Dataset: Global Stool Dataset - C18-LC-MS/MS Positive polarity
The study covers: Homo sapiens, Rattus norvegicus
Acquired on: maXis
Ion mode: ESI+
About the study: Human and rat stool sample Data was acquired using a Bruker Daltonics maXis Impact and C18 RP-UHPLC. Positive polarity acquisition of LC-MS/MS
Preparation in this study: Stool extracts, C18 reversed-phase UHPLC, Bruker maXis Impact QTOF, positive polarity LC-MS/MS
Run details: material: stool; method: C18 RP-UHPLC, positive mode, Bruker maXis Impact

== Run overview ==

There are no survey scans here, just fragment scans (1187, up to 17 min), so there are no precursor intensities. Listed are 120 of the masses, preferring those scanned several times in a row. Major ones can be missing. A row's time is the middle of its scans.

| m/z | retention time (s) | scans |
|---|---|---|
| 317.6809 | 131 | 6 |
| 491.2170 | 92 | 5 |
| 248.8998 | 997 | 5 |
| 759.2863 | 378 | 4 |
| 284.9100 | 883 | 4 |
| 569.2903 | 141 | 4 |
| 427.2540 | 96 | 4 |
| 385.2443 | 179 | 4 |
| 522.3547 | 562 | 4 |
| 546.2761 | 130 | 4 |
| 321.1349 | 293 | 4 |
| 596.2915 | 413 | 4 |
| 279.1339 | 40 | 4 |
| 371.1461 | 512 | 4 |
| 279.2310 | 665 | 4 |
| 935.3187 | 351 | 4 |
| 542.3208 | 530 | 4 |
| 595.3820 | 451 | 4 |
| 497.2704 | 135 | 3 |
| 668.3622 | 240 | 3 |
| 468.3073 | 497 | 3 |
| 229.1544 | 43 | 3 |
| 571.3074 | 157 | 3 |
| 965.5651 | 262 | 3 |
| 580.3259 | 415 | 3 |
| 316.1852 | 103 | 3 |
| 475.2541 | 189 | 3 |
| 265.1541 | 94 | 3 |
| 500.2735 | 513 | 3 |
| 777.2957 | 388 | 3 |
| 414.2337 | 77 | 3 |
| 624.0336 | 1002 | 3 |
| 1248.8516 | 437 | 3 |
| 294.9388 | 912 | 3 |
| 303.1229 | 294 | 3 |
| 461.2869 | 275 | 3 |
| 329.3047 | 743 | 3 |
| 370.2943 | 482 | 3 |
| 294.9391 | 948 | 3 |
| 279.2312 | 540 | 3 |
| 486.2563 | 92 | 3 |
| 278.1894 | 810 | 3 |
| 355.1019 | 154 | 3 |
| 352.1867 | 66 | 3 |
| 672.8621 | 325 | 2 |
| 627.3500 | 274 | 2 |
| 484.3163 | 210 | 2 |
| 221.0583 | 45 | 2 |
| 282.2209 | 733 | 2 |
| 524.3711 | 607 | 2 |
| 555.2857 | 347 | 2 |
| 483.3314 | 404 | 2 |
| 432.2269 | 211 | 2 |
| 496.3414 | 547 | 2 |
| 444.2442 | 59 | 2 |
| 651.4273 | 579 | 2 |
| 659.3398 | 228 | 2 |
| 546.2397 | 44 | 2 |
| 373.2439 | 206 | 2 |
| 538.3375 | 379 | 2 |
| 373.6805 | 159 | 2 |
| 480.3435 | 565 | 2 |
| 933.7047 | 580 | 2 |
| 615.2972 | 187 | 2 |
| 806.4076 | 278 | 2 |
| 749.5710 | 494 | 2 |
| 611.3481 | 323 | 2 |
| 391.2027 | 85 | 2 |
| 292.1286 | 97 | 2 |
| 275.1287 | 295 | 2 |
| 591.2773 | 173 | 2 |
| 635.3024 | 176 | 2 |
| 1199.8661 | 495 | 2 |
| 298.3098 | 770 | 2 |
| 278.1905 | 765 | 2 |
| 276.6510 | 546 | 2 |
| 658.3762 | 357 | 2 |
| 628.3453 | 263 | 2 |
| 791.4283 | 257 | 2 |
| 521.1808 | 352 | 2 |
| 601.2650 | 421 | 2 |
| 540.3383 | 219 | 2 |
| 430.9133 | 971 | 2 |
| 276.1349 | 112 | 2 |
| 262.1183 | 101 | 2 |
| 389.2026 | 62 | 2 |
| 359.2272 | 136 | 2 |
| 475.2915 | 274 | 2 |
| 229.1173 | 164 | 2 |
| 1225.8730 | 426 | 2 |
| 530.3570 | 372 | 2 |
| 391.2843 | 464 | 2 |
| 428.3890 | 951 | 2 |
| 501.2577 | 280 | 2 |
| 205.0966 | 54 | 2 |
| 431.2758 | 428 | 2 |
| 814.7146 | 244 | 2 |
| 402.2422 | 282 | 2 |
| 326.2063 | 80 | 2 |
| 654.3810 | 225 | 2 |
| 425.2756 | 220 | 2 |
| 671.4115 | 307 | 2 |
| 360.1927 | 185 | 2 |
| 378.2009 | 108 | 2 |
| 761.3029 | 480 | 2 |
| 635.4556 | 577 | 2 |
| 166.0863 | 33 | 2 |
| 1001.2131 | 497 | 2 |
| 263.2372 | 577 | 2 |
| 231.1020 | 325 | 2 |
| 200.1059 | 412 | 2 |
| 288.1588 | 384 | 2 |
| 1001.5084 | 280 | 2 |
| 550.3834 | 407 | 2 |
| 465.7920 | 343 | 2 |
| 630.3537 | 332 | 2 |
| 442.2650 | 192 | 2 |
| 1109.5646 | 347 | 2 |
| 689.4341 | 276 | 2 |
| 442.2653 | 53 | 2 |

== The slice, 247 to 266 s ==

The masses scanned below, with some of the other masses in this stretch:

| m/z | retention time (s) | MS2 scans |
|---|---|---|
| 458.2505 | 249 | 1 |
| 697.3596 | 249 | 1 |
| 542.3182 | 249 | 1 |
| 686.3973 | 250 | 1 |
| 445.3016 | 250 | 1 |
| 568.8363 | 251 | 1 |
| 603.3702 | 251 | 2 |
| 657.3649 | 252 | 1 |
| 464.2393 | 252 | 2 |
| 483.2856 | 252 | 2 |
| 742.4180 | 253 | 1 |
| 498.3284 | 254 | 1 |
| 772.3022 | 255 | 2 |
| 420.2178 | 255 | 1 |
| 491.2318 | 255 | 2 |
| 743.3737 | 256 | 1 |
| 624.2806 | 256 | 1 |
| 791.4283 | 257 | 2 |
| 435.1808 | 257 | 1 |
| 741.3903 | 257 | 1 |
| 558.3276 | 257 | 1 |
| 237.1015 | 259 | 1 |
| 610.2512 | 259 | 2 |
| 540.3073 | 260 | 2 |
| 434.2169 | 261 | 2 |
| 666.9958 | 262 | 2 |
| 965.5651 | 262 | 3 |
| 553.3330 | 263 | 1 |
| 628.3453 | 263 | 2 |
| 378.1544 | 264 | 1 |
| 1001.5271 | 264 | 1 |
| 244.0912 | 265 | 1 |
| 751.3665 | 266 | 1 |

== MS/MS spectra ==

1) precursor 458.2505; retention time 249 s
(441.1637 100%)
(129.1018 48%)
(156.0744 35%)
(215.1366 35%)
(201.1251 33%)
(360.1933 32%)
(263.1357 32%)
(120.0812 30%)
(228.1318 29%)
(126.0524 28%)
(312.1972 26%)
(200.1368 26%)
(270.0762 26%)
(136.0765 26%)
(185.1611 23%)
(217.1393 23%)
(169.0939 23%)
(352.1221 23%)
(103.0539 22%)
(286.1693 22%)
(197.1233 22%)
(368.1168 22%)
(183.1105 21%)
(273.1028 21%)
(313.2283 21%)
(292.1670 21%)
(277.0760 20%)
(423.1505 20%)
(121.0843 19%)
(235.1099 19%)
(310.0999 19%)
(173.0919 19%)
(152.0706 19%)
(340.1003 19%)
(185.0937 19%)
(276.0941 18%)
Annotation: Low-mass fragments fit 120.0812 C8H10N+, 103.0539 C8H7+. Often a marker: 120.0812 (phenylalanine immonium); isomers are possible.

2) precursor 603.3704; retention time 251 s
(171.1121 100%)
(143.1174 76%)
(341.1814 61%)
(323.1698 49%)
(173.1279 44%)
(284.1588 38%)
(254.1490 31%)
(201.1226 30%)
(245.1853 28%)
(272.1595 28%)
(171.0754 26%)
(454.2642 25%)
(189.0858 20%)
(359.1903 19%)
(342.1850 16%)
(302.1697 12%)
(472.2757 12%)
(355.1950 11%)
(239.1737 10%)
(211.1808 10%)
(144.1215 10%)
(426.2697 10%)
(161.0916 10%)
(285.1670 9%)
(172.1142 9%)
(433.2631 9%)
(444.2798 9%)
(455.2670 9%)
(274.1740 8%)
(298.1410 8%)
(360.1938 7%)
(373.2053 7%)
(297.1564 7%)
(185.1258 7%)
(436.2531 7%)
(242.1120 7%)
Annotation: Likely formula C27H50N6O9 ([M+H]+, ion C27H51N6O9+). Confidence 0.98. Class: Carboxylic acids and derivatives.
Annotated peaks: m/z 143.1174 C7H15N2O+ | m/z 161.0916 C6H13N2O3+ | m/z 171.0754 C7H11N2O3+ | m/z 171.1121 C8H15N2O2+ | m/z 173.1279 C8H17N2O2+ | m/z 189.0858 C7H13N2O4+ | m/z 201.1226 C9H17N2O3+ | m/z 211.1808 C12H23N2O+ | m/z 242.1120 C10H16N3O4+ | m/z 245.1853 C12H25N2O3+ | m/z 254.1490 C12H20N3O3+ | m/z 272.1595 C12H22N3O4+ | m/z 284.1588 C13H22N3O4+ | m/z 302.1697 C13H24N3O5+ | m/z 359.1903 C15H27N4O6+ | m/z 436.2531 C20H38NO9+ (loss of C7H13N5) | m/z 444.2798 C20H38N5O6+ (loss of C7H13NO3) | m/z 454.2642 C21H36N5O6+ (loss of C6H15NO3) | m/z 472.2757 C21H38N5O7+ (loss of C6H13NO2)

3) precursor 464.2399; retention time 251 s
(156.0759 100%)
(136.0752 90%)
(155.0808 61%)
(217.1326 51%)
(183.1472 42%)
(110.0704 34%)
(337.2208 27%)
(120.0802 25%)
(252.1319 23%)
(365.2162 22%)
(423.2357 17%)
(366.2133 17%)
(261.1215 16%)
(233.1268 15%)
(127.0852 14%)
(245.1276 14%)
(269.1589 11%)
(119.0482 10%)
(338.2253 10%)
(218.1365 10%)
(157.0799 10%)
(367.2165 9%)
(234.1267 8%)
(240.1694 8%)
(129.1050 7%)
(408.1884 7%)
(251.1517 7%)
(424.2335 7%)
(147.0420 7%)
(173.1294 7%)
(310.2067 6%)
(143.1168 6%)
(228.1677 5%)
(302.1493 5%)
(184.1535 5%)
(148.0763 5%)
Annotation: Low-mass fragments fit 156.0759 C6H10N3O2+, 120.0802 C8H10N+, 110.0704 C5H8N3+. Often a marker: 120.0802 (phenylalanine immonium), 110.0704 (histidine immonium); isomers are possible.

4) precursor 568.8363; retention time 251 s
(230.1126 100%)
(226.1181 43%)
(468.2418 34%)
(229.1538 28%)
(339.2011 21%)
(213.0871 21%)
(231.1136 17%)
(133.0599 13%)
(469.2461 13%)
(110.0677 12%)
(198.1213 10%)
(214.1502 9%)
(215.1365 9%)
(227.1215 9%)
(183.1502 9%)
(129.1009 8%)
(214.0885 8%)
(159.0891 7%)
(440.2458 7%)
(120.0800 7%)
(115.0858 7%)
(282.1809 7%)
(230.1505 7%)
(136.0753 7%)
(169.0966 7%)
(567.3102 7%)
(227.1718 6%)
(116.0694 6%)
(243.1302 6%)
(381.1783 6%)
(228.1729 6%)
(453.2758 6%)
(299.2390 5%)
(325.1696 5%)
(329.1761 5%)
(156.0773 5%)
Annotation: Low-mass fragments fit 120.0800 C8H10N+, 116.0694 C5H10NO2+, 115.0858 C5H11N2O+.

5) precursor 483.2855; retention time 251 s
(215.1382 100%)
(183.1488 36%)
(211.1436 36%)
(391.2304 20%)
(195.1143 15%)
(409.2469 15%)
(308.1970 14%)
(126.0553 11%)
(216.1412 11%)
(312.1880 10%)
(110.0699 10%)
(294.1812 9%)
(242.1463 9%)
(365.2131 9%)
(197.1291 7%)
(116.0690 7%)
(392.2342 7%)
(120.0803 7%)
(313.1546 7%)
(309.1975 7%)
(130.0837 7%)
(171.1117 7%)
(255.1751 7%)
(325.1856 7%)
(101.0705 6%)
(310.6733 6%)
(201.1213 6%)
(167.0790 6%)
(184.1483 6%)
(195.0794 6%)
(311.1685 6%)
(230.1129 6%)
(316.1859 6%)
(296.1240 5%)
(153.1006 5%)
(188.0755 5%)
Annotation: Low-mass fragments fit 126.0553 C6H8NO2+, 120.0803 C8H10N+, 101.0705 C4H9N2O+.

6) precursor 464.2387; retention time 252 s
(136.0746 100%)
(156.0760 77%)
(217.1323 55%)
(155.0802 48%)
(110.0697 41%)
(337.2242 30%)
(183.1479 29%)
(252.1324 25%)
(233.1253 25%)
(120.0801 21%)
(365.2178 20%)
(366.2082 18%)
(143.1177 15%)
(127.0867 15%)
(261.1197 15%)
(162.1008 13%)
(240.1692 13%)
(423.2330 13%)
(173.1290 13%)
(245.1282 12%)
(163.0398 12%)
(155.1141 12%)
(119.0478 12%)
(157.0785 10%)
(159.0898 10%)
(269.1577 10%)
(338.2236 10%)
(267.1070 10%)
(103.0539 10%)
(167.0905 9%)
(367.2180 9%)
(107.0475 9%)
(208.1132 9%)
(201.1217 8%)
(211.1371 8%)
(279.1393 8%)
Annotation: Low-mass fragments fit 156.0760 C6H10N3O2+, 127.0867 C6H11N2O+, 120.0801 C8H10N+, 103.0539 C8H7+. Often a marker: 120.0801 (phenylalanine immonium); isomers are possible. Formula candidates: C23H34N3O7+, score 0.14.

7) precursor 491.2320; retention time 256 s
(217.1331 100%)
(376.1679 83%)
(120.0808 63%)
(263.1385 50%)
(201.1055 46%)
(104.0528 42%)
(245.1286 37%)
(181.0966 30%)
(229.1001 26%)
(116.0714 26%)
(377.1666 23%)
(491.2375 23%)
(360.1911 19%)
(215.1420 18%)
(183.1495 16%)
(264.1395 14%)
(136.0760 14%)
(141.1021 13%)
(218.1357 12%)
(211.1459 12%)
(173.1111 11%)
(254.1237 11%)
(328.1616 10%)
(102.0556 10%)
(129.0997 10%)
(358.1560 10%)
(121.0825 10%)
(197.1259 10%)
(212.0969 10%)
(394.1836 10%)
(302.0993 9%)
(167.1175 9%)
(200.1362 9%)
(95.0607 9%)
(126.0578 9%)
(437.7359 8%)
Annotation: Likely formula C24H34N4O5S ([M+H]+, ion C24H35N4O5S+). Confidence 0.95. Class: Polypeptides.
Structure candidates for C24H34N4O5S [M+H]+, most likely first: CSCCC(N)C(=O)N1CCCC1C(=O)NC(Cc1ccccc1)C(=O)N1CCCC1C(=O)O (in silico) (0.22) | other (0.78)
Annotated peaks: m/z 95.0607 C5H7N2+ | m/z 102.0556 C4H8NO2+ | m/z 104.0528 C4H10NS+ | m/z 116.0714 C5H10NO2+ | m/z 120.0808 C8H10N+ | m/z 136.0760 C8H10NO+ | m/z 141.1021 C7H13N2O+ | m/z 167.1175 C9H15N2O+ | m/z 173.1111 C8H17N2S+ | m/z 181.0966 C9H13N2O2+ | m/z 183.1495 C10H19N2O+ | m/z 201.1055 C9H17N2OS+ | m/z 215.1420 C15H19O+ | m/z 217.1331 C13H17N2O+ | m/z 245.1286 C14H17N2O2+ | m/z 254.1237 C12H18N2O4+• | m/z 263.1385 C14H19N2O3+ | m/z 328.1616 C19H24N2OS+• | m/z 360.1911 C19H26N3O4+ (loss of C5H9NOS) | m/z 376.1679 C19H26N3O3S+ (loss of C5H9NO2) | m/z 377.1666 C23H25N2OS+

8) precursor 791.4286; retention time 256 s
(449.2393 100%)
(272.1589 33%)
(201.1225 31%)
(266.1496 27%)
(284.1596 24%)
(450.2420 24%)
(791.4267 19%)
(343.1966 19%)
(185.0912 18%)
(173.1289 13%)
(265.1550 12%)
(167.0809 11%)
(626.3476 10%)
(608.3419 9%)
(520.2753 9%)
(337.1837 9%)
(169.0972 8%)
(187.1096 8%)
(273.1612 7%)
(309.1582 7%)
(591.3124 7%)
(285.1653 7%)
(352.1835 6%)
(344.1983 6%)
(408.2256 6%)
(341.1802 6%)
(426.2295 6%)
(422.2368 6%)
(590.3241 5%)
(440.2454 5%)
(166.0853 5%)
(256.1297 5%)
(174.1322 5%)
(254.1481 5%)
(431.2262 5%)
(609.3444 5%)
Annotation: [M+H]+ of C37H58N8O11; a weak lead is CC(NC(=O)C(NC(=O)C(N)C(C)O)C(C)C)C(=O)NC(C)C(=O)N1CCCC1C(=O)NC(CO)C(=O)NC(C(=O)NC(Cc1ccccc1)C(=O)O)C(C)C or something close to it. Confidence 0.52. Class: Polypeptides.
Structure candidates for C37H58N8O11 [M+H]+, most likely first: CC(NC(=O)C(NC(=O)C(N)C(C)O)C(C)C)C(=O)NC(C)C(=O)N1CCCC1C(=O)NC(CO)C(=O)NC(C(=O)NC(Cc1ccccc1)C(=O)O)C(C)C (0.39) | other (0.61)
Annotated peaks: m/z 166.0853 C9H12NO2+ | m/z 167.0809 C8H11N2O2+ | m/z 169.0972 C8H13N2O2+ | m/z 173.1289 C8H17N2O2+ | m/z 185.0912 C8H13N2O3+ | m/z 201.1225 C9H17N2O3+ | m/z 265.1550 C14H21N2O3+ | m/z 266.1496 C13H20N3O3+ | m/z 272.1589 C12H22N3O4+ | m/z 791.4267 C37H59N8O11+ (precursor)

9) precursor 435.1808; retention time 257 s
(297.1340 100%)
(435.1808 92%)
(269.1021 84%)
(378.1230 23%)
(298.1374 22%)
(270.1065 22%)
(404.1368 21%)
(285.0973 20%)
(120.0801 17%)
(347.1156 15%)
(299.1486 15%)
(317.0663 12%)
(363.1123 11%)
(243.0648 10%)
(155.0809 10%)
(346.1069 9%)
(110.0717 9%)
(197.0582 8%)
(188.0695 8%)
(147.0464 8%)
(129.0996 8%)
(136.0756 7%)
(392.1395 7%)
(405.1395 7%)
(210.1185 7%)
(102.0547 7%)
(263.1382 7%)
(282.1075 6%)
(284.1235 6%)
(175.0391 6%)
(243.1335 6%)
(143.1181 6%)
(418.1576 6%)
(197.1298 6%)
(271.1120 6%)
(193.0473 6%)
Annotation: Precursor loses CH5N to 404.1368. Low-mass fragments fit 143.1181 C7H15N2O+, 120.0801 C8H10N+, 102.0547 C4H8NO2+. Often a marker: 120.0801 (phenylalanine immonium); isomers are possible. Formula candidates: C18H31N2O8S+, score 0.13.

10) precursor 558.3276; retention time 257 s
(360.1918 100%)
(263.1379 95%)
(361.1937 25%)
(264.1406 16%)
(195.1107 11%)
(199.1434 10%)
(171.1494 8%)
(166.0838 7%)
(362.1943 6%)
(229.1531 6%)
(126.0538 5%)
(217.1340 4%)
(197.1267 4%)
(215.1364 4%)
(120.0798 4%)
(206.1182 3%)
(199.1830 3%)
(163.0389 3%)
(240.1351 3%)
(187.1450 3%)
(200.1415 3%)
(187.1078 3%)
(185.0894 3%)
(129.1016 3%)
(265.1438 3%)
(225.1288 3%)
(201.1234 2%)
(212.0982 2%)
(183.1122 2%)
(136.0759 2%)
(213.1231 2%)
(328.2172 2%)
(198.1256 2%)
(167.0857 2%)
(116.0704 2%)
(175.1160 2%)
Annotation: Likely CC(C)C(N)C(=O)NC(C(=O)N1CCCC1C(=O)N1CCCC1C(=O)NC(Cc1ccccc1)C(=O)O)C(C)C or a close isomer (C29H43N5O6, [M+H]+). Confidence 0.76. Class: Polypeptides.
Annotated peaks: m/z 120.0798 C8H10N+ | m/z 126.0538 C6H8NO2+ | m/z 171.1494 C9H19N2O+ | m/z 199.1434 C10H19N2O2+ | m/z 217.1340 C13H17N2O+ | m/z 229.1531 C11H21N2O3+ | m/z 263.1379 C14H19N2O3+ | m/z 360.1918 C19H26N3O4+ (loss of C10H18N2O2)

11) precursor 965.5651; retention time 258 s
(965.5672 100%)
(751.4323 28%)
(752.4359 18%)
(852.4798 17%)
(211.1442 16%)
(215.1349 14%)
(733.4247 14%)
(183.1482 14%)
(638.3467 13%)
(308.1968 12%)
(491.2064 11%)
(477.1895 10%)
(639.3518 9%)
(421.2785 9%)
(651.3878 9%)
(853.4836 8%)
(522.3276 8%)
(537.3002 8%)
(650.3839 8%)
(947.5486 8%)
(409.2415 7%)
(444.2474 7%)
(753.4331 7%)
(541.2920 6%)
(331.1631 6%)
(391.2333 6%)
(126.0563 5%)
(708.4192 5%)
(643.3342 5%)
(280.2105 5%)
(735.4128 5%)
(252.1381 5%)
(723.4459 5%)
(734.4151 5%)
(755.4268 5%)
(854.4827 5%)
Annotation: Likely formula C45H76N10O13 ([M+H]+, ion C45H77N10O13+). Confidence 0.80. Class: Polypeptides.
Structure candidates for C45H76N10O13 [M+H]+, most likely first: CCC(C)C(N)C(=O)N1CCCC1C(=O)N1CCCC1C(=O)NC(CC(C)C)C(=O)NC(C(=O)NC(CCC(N)=O)C(=O)NC(C(=O)N1CCCC1C(=O)NC(C(=O)O)C(C)C)C(C)O)C(C)O (0.51) | other (0.49)
Annotated peaks: m/z 183.1482 C10H19N2O+ | m/z 211.1442 C11H19N2O2+ | m/z 252.1381 C17H18NO+ | m/z 280.2105 C13H30NO5+ | m/z 308.1968 C16H26N3O3+ | m/z 947.5486 C45H75N10O12+ (loss of H2O) | m/z 965.5672 C45H77N10O13+ (precursor)

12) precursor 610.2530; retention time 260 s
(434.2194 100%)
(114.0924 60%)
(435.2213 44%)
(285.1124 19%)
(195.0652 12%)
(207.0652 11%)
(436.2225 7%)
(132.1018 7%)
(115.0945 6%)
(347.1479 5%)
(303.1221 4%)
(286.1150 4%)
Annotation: The ion is C29H40NO13+.

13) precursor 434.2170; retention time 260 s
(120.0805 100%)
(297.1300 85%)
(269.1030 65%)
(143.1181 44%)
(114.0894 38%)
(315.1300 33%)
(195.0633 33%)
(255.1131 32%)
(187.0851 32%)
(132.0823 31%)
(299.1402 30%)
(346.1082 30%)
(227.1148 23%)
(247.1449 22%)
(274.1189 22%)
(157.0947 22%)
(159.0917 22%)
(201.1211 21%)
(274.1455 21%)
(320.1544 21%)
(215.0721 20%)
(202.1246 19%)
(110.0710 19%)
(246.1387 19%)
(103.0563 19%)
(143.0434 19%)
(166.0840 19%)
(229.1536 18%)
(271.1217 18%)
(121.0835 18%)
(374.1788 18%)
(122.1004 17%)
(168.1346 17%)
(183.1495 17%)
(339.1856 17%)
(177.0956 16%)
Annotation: Low-mass fragments fit 143.1181 C7H15N2O+, 120.0805 C8H10N+. Often a marker: 120.0805 (phenylalanine immonium); isomers are possible.

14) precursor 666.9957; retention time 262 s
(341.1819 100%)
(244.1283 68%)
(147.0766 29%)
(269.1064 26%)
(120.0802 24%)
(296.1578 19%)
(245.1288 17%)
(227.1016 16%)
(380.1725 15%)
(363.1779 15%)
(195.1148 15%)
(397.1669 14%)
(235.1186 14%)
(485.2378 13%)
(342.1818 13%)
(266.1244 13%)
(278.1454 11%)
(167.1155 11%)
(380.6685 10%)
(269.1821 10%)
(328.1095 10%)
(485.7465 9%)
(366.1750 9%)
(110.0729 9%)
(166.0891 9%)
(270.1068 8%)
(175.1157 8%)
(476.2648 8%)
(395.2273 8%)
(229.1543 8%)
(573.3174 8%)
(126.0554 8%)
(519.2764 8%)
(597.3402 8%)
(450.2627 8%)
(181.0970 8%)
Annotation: Low-mass fragments fit 126.0554 C6H8NO2+, 120.0802 C8H10N+. Often a marker: 120.0802 (phenylalanine immonium); isomers are possible.

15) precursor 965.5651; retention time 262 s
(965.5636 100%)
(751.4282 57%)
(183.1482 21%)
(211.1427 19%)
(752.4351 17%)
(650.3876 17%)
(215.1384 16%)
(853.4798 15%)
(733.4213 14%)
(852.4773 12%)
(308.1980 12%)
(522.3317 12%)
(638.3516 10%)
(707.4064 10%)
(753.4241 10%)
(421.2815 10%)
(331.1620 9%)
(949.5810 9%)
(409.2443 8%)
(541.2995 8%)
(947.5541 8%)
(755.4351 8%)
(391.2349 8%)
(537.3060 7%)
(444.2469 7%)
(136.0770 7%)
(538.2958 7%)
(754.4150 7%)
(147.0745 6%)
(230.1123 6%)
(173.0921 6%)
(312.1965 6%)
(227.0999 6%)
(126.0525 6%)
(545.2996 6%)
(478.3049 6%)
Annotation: Likely formula C45H76N10O13 ([M+H]+, ion C45H77N10O13+). Confidence 0.82. Class: Polypeptides.
Structure candidates for C45H76N10O13 [M+H]+, most likely first: CCC(C)C(N)C(=O)N1CCCC1C(=O)N1CCCC1C(=O)NC(CC(C)C)C(=O)NC(C(=O)NC(CCC(N)=O)C(=O)NC(C(=O)N1CCCC1C(=O)NC(C(=O)O)C(C)C)C(C)O)C(C)O (0.51) | other (0.49)
Annotated peaks: m/z 173.0921 C7H13N2O3+ | m/z 183.1482 C10H19N2O+ | m/z 211.1427 C11H19N2O2+ | m/z 215.1384 C10H19N2O3+ | m/z 230.1123 C9H16N3O4+ | m/z 852.4773 C39H66N9O12+ (loss of C6H11NO) | m/z 947.5541 C45H75N10O12+ (loss of H2O) | m/z 965.5636 C45H77N10O13+ (precursor)

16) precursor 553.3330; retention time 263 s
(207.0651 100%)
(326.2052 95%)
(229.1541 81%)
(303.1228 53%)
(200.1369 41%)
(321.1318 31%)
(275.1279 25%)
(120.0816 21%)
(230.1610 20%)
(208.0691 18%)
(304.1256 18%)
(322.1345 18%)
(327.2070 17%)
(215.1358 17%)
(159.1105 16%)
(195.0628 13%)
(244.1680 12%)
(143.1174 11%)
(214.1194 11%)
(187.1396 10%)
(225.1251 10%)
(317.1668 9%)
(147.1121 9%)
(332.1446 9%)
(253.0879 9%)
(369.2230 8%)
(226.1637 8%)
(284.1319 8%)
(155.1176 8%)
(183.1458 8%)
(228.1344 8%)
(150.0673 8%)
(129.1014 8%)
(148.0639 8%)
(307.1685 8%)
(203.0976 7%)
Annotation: Tentative composition C26H45N6O7+. This spectrum alone may not be enough to confirm it. Confidence 0.69.
Structure candidates for C26H44N6O7 [M+H]+, most likely first: CC(C)CC(N)C(=O)N1CCCC1C(=O)NC(C(=O)N1CCCC1C(=O)NC(CCC(N)=O)C(=O)O)C(C)C (0.27) | CCC(C)C(N)C(=O)N1CCCC1C(=O)NC(C(=O)N1CCCC1C(=O)NC(CCC(N)=O)C(=O)O)C(C)C (in silico) (0.04) | other (0.69)
Annotated peaks: m/z 120.0816 C8H10N+ | m/z 129.1014 C6H13N2O+ | m/z 143.1174 C7H15N2O+ | m/z 147.1121 C6H15N2O2+ | m/z 155.1176 C8H15N2O+ | m/z 195.0628 C6H7N6O2+ | m/z 225.1251 C14H15N3+• | m/z 228.1344 C10H18N3O3+ | m/z 229.1541 C11H21N2O3+ | m/z 230.1610 C9H20N5O2+ | m/z 244.1680 C16H22NO+ | m/z 322.1345 C10H20N5O7+ | m/z 332.1446 C13H22N3O7+ | m/z 369.2230 C16H29N6O4+ (loss of C10H16O3)

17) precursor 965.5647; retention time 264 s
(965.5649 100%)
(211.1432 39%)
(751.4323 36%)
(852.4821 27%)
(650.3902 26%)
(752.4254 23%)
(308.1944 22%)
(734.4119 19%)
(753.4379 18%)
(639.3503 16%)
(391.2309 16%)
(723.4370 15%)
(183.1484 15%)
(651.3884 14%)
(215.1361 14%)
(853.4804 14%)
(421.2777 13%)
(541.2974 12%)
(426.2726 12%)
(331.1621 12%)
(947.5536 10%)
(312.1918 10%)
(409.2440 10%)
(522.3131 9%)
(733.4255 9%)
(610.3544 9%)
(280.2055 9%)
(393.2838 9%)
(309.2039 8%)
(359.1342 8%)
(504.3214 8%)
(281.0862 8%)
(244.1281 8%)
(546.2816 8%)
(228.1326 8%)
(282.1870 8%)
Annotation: Tentative composition C45H77N10O13+. Confidence 0.54.
Structure candidates for C45H76N10O13 [M+H]+, most likely first: CCC(C)C(N)C(=O)N1CCCC1C(=O)N1CCCC1C(=O)NC(CC(C)C)C(=O)NC(C(=O)NC(CCC(N)=O)C(=O)NC(C(=O)N1CCCC1C(=O)NC(C(=O)O)C(C)C)C(C)O)C(C)O (0.10) | other (0.90)
Annotated peaks: m/z 183.1484 C10H19N2O+ | m/z 211.1432 C11H19N2O2+ | m/z 244.1281 C10H18N3O4+ | m/z 280.2055 C20H26N+ | m/z 282.1870 C8H24N7O4+ | m/z 947.5536 C45H75N10O12+ (loss of H2O) | m/z 965.5649 C45H77N10O13+ (precursor)

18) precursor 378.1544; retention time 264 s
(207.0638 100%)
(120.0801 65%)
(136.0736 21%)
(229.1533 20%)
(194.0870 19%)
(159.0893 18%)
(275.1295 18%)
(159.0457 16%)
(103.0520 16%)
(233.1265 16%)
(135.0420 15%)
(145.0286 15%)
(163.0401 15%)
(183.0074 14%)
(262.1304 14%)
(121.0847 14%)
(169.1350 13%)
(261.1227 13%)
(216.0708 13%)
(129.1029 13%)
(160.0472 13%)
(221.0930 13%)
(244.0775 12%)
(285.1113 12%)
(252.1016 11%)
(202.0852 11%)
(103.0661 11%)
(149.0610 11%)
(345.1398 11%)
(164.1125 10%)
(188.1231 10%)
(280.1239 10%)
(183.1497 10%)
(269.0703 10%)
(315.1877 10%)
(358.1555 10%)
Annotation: Tentative composition C19H24NO7+.

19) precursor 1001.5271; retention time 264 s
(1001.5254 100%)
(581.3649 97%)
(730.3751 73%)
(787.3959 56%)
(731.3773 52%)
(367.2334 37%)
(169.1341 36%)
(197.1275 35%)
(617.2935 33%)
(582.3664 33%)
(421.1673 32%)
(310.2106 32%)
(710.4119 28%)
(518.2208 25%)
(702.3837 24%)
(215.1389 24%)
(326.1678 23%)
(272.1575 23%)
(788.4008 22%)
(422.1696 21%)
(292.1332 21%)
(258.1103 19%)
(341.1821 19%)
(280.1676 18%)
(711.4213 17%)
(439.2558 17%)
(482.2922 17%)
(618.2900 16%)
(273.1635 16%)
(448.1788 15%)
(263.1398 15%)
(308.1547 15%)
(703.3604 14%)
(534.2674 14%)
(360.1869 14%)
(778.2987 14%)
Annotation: [M+H]+ of C47H72N10O14; a weak lead is CC(C)CC(NC(=O)C(NC(=O)C1CCCN1C(=O)C(CCC(=O)O)NC(=O)C(CCC(N)=O)NC(=O)C(N)Cc1ccc(O)cc1)C(C)C)C(=O)NCC(=O)N1CCCC1C(=O)NC(C(=O)O)C(C)C or something close to it. Confidence 0.51. Class: Carboxylic acids and derivatives.
Structure candidates for C47H72N10O14 [M+H]+, most likely first: CC(C)CC(NC(=O)C(NC(=O)C1CCCN1C(=O)C(CCC(=O)O)NC(=O)C(CCC(N)=O)NC(=O)C(N)Cc1ccc(O)cc1)C(C)C)C(=O)NCC(=O)N1CCCC1C(=O)NC(C(=O)O)C(C)C (0.43) | other (0.57)
Annotated peaks: m/z 169.1341 C9H17N2O+ | m/z 197.1275 C10H17N2O2+ | m/z 215.1389 C10H19N2O3+ | m/z 263.1398 C14H19N2O3+ | m/z 308.1547 C10H22N5O6+ | m/z 778.2987 C32H44N9O14+ | m/z 1001.5254 C47H73N10O14+ (precursor)

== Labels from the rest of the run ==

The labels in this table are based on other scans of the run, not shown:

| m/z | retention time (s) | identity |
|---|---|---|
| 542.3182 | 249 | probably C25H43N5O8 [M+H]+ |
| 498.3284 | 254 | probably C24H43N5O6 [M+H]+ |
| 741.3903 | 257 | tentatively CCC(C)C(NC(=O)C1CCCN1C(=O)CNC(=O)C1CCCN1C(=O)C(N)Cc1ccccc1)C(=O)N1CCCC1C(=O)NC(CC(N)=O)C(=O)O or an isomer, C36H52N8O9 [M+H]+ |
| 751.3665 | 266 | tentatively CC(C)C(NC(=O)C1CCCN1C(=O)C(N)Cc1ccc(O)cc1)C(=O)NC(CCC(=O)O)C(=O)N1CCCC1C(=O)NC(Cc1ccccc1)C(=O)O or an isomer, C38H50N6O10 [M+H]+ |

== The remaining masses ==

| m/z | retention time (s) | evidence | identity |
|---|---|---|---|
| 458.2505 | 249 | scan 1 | unassigned |
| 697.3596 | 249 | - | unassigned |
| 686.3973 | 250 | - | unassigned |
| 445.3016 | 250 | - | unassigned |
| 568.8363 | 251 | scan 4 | unassigned |
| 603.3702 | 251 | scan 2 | probably C27H50N6O9 [M+H]+ |
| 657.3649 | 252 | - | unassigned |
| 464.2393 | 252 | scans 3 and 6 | unassigned |
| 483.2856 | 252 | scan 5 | unassigned |
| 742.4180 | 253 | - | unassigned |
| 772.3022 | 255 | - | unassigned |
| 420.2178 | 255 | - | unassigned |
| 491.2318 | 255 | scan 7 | probably C24H34N4O5S [M+H]+ |
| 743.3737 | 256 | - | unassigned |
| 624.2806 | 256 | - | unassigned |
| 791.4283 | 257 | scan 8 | tentatively CC(NC(=O)C(NC(=O)C(N)C(C)O)C(C)C)C(=O)NC(C)C(=O)N1CCCC1C(=O)NC(CO)C(=O)NC(C(=O)NC(Cc1ccccc1)C(=O)O)C(C)C or an isomer, C37H58N8O11 [M+H]+ |
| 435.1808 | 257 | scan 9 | unassigned |
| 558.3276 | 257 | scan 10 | likely CC(C)C(N)C(=O)NC(C(=O)N1CCCC1C(=O)N1CCCC1C(=O)NC(Cc1ccccc1)C(=O)O)C(C)C or an isomer, C29H43N5O6 [M+H]+ |
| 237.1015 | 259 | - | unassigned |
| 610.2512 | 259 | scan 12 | probably C29H40NO13+ |
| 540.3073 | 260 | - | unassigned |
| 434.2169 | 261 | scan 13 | unassigned |
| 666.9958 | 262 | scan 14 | unassigned |
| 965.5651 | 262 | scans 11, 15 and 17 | probably C45H76N10O13 [M+H]+ |
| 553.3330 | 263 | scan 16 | tentatively C26H45N6O7+ |
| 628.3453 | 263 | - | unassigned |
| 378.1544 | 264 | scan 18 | tentatively C19H24NO7+ |
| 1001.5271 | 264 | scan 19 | tentatively CC(C)CC(NC(=O)C(NC(=O)C1CCCN1C(=O)C(CCC(=O)O)NC(=O)C(CCC(N)=O)NC(=O)C(N)Cc1ccc(O)cc1)C(C)C)C(=O)NCC(=O)N1CCCC1C(=O)NC(C(=O)O)C(C)C or an isomer, C47H72N10O14 [M+H]+ |
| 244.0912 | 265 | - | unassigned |